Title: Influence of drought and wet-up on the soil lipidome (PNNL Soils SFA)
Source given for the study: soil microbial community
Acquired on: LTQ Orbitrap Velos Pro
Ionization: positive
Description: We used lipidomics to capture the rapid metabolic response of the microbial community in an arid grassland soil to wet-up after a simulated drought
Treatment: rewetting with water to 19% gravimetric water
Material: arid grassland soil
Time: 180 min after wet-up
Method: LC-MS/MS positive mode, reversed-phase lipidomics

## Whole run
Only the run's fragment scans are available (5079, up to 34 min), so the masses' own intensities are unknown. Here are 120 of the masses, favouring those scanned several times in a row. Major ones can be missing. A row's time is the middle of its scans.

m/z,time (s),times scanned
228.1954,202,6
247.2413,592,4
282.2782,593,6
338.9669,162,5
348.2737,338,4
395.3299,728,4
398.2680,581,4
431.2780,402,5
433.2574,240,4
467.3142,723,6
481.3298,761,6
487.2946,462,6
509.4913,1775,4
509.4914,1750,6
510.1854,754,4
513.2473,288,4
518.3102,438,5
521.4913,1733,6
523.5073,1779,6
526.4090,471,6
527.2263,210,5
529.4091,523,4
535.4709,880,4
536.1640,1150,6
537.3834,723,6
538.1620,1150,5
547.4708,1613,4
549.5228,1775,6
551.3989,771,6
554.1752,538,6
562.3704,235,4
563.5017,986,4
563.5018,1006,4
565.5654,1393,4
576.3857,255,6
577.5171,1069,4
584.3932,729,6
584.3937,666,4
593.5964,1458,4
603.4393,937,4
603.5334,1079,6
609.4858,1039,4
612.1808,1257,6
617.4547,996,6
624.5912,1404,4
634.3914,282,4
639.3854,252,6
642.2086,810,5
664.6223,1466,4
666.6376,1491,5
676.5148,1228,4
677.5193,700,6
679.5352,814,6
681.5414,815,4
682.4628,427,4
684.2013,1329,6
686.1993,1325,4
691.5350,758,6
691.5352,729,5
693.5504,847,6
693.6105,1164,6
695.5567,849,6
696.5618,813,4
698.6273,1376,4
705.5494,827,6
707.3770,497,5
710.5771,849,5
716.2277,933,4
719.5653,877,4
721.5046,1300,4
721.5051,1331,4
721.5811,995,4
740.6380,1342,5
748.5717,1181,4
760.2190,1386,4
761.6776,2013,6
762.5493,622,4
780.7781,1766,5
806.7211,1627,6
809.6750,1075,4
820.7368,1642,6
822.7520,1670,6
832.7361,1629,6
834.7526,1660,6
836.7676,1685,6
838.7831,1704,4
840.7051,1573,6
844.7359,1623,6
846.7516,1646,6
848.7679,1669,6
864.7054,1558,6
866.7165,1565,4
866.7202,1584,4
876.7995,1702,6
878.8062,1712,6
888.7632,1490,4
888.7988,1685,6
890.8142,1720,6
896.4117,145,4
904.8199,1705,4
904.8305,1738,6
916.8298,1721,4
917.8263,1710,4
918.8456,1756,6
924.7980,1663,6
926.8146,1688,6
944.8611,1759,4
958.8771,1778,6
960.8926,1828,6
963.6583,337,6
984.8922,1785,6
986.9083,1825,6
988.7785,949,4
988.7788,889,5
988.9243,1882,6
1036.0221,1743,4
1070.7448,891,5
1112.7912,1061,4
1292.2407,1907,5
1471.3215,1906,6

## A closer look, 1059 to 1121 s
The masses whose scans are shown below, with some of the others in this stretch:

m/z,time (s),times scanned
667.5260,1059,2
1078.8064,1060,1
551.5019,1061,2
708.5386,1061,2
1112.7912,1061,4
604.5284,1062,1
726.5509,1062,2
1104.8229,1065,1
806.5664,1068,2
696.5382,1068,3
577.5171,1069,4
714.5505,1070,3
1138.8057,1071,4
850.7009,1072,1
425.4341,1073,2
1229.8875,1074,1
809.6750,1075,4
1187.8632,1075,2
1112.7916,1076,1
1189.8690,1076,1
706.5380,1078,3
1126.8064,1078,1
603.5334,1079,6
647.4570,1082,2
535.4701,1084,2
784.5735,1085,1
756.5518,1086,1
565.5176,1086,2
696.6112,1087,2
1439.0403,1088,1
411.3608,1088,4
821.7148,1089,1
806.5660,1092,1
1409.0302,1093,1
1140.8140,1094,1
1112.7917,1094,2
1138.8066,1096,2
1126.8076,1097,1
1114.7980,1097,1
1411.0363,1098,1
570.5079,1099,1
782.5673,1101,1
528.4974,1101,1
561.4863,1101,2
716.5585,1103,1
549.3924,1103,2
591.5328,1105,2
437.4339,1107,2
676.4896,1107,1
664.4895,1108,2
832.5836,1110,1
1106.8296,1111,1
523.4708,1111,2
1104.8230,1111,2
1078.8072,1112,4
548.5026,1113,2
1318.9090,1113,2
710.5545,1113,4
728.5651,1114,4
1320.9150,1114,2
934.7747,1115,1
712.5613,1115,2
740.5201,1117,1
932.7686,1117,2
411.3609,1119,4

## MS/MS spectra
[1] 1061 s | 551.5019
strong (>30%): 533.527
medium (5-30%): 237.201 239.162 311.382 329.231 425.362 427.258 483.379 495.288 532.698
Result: Ion formula C35H67O4+; adduct and structure open. This scan alone may not settle the call. Much of the strong signal is not assigned to this ion.

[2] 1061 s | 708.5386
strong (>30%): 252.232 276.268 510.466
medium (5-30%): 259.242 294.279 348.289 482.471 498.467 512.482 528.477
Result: A weak lead: HexCer 35:4;O2, C41H73NO8, [M+H]+. (p = 0.64).
Peaks: m/z 252.232 C16H30NO+; m/z 259.242 C19H31+; m/z 276.268 C19H34N+; m/z 294.279 C19H36NO+; m/z 348.289 C22H38NO2+; m/z 482.471 C34H60N+; m/z 498.467 C34H60NO+; m/z 510.466 C35H60NO+ loss of C6H14O7; m/z 512.482 C35H62NO+ loss of C6H12O7; m/z 528.477 C35H62NO2+ loss of C6H12O6

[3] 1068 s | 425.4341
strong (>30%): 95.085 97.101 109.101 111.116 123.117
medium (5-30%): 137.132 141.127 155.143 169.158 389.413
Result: C28H57O2+; most likely C28H56O2 as [M+H]+. No structure assigned. (p = 0.99). Likely class: Fatty Acyls.
Peaks: m/z 95.085 C7H11+; m/z 97.101 C7H13+; m/z 109.101 C8H13+; m/z 111.116 C8H15+; m/z 123.117 C9H15+; m/z 137.132 C10H17+; m/z 141.127 C9H17O+; m/z 155.143 C10H19O+; m/z 169.158 C11H21O+; m/z 389.413 C28H53+ loss of 2 H2O

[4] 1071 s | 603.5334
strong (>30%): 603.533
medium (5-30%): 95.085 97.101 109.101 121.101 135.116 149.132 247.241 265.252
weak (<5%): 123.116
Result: C39H71O4+; most likely C39H72O5 as [M+H-H2O]+. No structure assigned. (p = 0.96). Likely class: Glycerolipids.
Peaks: m/z 95.085 C7H11+; m/z 97.101 C7H13+; m/z 109.101 C8H13+; m/z 121.101 C9H13+; m/z 123.116 C9H15+; m/z 135.116 C10H15+; m/z 149.132 C11H17+; m/z 247.241 C18H31+; m/z 265.252 C18H33O+; m/z 603.533 precursor

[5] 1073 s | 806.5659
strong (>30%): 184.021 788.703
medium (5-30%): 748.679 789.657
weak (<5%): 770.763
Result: Ion formula probably C46H81NO8P+. This scan alone may not settle the call.

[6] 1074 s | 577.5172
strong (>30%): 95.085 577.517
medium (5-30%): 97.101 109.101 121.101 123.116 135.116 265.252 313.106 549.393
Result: Ion formula C37H69O4+; adduct and structure open. (p = 1.00). Likely class: Glycerolipids.
Peaks: m/z 95.085 C7H11+; m/z 97.101 C7H13+; m/z 109.101 C8H13+; m/z 121.101 C9H13+; m/z 123.116 C9H15+; m/z 135.116 C10H15+; m/z 265.252 C18H33O+; m/z 577.517 precursor

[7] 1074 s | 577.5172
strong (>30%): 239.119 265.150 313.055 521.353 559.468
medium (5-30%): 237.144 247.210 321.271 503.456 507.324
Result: Ion formula C37H69O4+; adduct and structure open. This scan alone may not settle the call. Much of the strong signal is not assigned to this ion.

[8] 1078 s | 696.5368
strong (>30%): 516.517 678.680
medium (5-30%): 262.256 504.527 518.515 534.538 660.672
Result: Reads as inorganic or metal-containing ion. (p = 0.80)

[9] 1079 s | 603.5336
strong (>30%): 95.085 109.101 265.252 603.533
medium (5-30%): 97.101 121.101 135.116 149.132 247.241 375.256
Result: C39H71O4+; most likely C39H72O5 as [M+H-H2O]+. No structure assigned. (p = 0.96). Likely class: Glycerolipids.
Peaks: m/z 95.085 C7H11+; m/z 97.101 C7H13+; m/z 109.101 C8H13+; m/z 121.101 C9H13+; m/z 135.116 C10H15+; m/z 149.132 C11H17+; m/z 247.241 C18H31+; m/z 265.252 C18H33O+; m/z 603.533 precursor

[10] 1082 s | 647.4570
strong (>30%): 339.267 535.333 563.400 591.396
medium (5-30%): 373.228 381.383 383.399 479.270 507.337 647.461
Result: Ion formula probably C42H64O3P+. (p = 0.59). Likely class: Benzene and substituted derivatives.
Peaks: m/z 479.270 C30H40O3P+ loss of C12H24; m/z 535.333 C34H48O3P+ loss of C8H16; m/z 591.396 C38H56O3P+ loss of C4H8; m/z 647.461 precursor
Chance of each structure for C42H63O3P [M+H]+: Irgafos 168, CC(C)(C)c1ccc(OP(Oc2ccc(C(C)(C)C)cc2C(C)(C)C)Oc2ccc(C(C)(C)C)cc2C(C)(C)C)c(C(C)(C)C)c1 0.24; tris(3,5-ditert-butylphenyl) phosphite, CC(C)(C)c1cc(OP(Oc2cc(C(C)(C)C)cc(C(C)(C)C)c2)Oc2cc(C(C)(C)C)cc(C(C)(C)C)c2)cc(C(C)(C)C)c1 0.04; other 0.72

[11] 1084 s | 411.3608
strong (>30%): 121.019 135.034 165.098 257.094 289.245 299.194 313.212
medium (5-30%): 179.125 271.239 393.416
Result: Ion formula C29H47O+; adduct and structure open. This scan alone may not settle the call. Much of the strong signal is not assigned to this ion.

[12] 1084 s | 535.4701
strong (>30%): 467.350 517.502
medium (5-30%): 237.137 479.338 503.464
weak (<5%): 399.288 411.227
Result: Ion formula C34H63O4+; adduct and structure open. This scan alone may not settle the call. Much of the strong signal is not assigned to this ion.

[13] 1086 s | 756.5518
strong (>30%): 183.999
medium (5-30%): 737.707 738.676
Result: Ion formula probably C42H79NO8P+.

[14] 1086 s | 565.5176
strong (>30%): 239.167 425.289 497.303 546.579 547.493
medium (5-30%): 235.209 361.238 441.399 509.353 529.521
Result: Ion formula C36H69O4+; adduct and structure open. This scan alone may not settle the call. Much of the strong signal is not assigned to this ion.

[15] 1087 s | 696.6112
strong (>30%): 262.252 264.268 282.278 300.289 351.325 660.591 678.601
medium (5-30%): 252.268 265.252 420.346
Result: A weak lead: Cer 42:2;O5, C42H81NO6, [M+H]+. (p = 0.71).
Peaks: m/z 252.268 C17H34N+; m/z 262.252 C18H32N+; m/z 264.268 C18H34N+; m/z 265.252 C18H33O+; m/z 282.278 C18H36NO+; m/z 300.289 C18H38NO2+; m/z 351.325 C23H43O2+; m/z 660.591 C42H78NO4+ loss of 2 H2O; m/z 678.601 C42H80NO5+ loss of H2O

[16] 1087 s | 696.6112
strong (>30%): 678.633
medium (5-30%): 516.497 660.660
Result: Reads as inorganic or metal-containing ion. (p = 0.80)

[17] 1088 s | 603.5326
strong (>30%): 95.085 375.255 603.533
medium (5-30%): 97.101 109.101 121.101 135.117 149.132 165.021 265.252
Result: Ion formula probably C39H71O4+. (p = 0.52).
Peaks: m/z 95.085 C7H11+; m/z 97.101 C7H13+; m/z 109.101 C8H13+; m/z 121.101 C9H13+; m/z 135.117 C10H15+; m/z 149.132 C11H17+; m/z 265.252 C18H33O+; m/z 603.533 precursor

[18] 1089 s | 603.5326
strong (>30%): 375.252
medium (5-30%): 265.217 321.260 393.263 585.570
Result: Ion formula probably C39H71O4+. This scan alone may not settle the call. Much of the strong signal is not assigned to this ion.

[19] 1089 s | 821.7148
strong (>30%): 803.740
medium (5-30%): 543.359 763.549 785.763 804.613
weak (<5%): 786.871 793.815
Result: Ion formula probably C58H93O2+. This ion alone may not settle the call. Much of the strong signal is not assigned to this ion.

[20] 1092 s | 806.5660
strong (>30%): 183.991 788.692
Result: Ion formula probably C46H81NO8P+. (p = 0.61).
Peaks: m/z 183.991 C7H5O4P+•

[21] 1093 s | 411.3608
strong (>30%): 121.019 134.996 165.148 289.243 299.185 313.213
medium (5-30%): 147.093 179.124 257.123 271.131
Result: Ion formula C29H47O+; adduct and structure open. This scan alone may not settle the call. Much of the strong signal is not assigned to this ion.

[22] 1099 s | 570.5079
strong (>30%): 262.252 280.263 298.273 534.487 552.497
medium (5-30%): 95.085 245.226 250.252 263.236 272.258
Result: C34H68NO5+; most likely C34H67NO5 as [M+H]+. No structure assigned. (p = 0.97).
Peaks: m/z 95.085 C7H11+; m/z 245.226 C18H29+; m/z 250.252 C17H32N+; m/z 262.252 C18H32N+; m/z 263.236 C18H31O+; m/z 272.258 C16H34NO2+; m/z 280.263 C18H34NO+; m/z 298.273 C18H36NO2+; m/z 534.487 C34H64NO3+ loss of 2 H2O; m/z 552.497 C34H66NO4+ loss of H2O

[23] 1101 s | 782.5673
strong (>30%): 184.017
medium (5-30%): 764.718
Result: Ion formula probably C44H81NO8P+.

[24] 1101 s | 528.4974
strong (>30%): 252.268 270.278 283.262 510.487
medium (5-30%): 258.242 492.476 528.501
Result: A weak lead: Cer 32:0;O3, C32H65NO4, [M+H]+. (p = 0.62).
Peaks: m/z 252.268 C17H34N+; m/z 258.242 C15H32NO2+; m/z 270.278 C17H36NO+; m/z 283.262 C18H35O2+; m/z 492.476 C32H62NO2+ loss of 2 H2O; m/z 510.487 C32H64NO3+ loss of H2O; m/z 528.501 precursor

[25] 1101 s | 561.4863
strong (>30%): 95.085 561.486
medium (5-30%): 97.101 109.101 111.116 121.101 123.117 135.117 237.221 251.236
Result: Ion formula probably C36H65O4+.
Peaks: m/z 95.085 C7H11+; m/z 97.101 C7H13+; m/z 109.101 C8H13+; m/z 111.116 C8H15+; m/z 121.101 C9H13+; m/z 123.117 C9H15+; m/z 135.117 C10H15+; m/z 237.221 C16H29O+; m/z 251.236 C17H31O+; m/z 561.486 precursor

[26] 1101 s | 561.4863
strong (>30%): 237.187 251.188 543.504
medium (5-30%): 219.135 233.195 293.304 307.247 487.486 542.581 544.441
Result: Ion formula C36H65O4+; adduct and structure open. This scan alone may not settle the call.

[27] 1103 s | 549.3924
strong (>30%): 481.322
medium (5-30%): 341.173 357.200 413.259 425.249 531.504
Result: Ion formula probably C36H53O4+. Much of the strong signal is not assigned to this ion.

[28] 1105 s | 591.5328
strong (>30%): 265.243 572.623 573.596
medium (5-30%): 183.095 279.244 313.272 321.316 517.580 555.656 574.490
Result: Ion formula probably C38H71O4+.

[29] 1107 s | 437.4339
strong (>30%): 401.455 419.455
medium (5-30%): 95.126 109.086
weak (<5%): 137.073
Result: Ion formula C29H57O2+; adduct and structure open. This scan alone may not settle the call. Much of the strong signal is not assigned to this ion.

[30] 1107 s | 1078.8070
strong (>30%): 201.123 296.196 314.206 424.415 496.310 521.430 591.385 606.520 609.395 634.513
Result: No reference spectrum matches. No confident formula.

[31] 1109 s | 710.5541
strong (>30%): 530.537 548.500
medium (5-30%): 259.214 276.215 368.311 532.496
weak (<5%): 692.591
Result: Ion formula probably C41H76NO8+. This scan alone may not settle the call.

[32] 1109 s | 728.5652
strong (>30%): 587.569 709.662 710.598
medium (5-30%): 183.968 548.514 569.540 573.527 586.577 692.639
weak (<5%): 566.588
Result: Ion formula probably C41H78NO9+. This scan alone may not settle the call. Much of the strong signal is not assigned to this ion.

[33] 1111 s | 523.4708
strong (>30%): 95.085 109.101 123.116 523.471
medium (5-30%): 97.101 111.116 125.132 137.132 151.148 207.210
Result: Ion formula probably C33H63O4+.
Peaks: m/z 95.085 C7H11+; m/z 97.101 C7H13+; m/z 109.101 C8H13+; m/z 111.116 C8H15+; m/z 123.116 C9H15+; m/z 125.132 C9H17+; m/z 137.132 C10H17+; m/z 151.148 C11H19+; m/z 207.210 C15H27+; m/z 523.471 precursor

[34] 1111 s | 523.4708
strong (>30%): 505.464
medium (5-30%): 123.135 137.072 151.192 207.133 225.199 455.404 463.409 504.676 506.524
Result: Ion formula C33H63O4+; adduct and structure open. This scan alone may not settle the call.

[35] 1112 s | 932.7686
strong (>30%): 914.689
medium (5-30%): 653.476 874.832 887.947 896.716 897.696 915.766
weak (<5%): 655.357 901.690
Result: Ion formula probably C60H102NO6+.

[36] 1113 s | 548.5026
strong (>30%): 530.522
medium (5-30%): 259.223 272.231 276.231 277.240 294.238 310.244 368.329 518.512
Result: Ion formula C35H66NO3+; adduct and structure open. This scan alone may not settle the call. Much of the strong signal is not assigned to this ion.

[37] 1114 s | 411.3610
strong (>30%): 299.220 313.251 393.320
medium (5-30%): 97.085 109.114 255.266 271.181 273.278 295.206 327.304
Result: Ion formula C29H47O+; adduct and structure open. This scan alone may not settle the call. Much of the strong signal is not assigned to this ion.

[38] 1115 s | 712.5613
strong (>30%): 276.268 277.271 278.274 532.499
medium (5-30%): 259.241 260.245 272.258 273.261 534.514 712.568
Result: Ion formula C41H76NO8+; adduct and structure open. What was isolated is the M+2 isotope of that ion.

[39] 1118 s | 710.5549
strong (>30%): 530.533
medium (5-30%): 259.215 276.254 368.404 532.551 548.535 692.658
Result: Ion formula probably C41H76NO8+. This scan alone may not settle the call.

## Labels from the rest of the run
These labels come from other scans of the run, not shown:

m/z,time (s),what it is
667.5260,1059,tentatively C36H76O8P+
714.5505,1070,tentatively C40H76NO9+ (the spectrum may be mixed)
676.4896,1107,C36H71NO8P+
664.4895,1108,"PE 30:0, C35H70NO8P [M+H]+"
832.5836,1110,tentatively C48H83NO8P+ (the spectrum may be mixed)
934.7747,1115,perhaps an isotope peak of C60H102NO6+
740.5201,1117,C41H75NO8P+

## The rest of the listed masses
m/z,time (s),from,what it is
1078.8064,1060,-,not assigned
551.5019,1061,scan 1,probably C35H67O4+ (the spectrum may be mixed)
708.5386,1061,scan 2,"tentatively HexCer 35:4;O2, C41H73NO8 [M+H]+"
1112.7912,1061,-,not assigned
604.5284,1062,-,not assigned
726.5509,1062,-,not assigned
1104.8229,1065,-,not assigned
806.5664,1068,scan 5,tentatively C46H81NO8P+
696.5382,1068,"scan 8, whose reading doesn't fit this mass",not assigned
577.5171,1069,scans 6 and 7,C37H69O4+
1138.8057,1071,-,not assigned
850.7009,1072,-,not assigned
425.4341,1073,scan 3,probably C28H56O2 [M+H]+
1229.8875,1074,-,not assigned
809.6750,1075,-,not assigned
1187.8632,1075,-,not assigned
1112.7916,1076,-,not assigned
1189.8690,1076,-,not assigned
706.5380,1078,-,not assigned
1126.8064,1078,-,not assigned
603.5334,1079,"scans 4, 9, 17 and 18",probably C39H72O5 [M+H-H2O]+
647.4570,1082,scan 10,tentatively C42H64O3P+
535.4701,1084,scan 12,probably C34H63O4+ (the spectrum may be mixed)
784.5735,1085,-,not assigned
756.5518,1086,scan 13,tentatively C42H79NO8P+
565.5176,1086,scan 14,probably C36H69O4+ (the spectrum may be mixed)
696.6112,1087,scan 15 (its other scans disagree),"tentatively Cer 42:2;O5, C42H81NO6 [M+H]+"
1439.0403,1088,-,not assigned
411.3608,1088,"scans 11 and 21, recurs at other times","probably C29H47O+ (the spectrum may be mixed) (perhaps background, or a peak's tail)"
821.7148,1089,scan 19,tentatively C58H93O2+ (the spectrum may be mixed)
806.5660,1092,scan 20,tentatively C46H81NO8P+
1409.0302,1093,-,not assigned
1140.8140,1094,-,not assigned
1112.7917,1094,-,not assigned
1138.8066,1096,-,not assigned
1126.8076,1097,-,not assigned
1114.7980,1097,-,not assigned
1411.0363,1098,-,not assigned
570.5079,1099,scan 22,probably C34H67NO5 [M+H]+
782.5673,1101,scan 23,tentatively C44H81NO8P+
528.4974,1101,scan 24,"tentatively Cer 32:0;O3, C32H65NO4 [M+H]+"
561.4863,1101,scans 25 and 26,tentatively C36H65O4+
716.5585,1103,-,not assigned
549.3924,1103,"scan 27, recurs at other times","tentatively C36H53O4+ (the spectrum may be mixed) (perhaps background, or a peak's tail)"
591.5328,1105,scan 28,tentatively C38H71O4+
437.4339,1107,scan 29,probably C29H57O2+ (the spectrum may be mixed)
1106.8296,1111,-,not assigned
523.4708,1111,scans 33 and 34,tentatively C33H63O4+
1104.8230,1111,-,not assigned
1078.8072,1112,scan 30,not assigned
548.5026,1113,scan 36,probably C35H66NO3+ (the spectrum may be mixed)
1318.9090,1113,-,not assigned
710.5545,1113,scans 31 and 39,tentatively C41H76NO8+
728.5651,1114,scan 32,tentatively C41H78NO9+ (the spectrum may be mixed)
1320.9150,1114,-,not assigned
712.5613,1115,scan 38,perhaps an isotope peak of C41H76NO8+
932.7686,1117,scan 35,tentatively C60H102NO6+
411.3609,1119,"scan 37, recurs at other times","probably C29H47O+ (the spectrum may be mixed) (perhaps background, or a peak's tail)"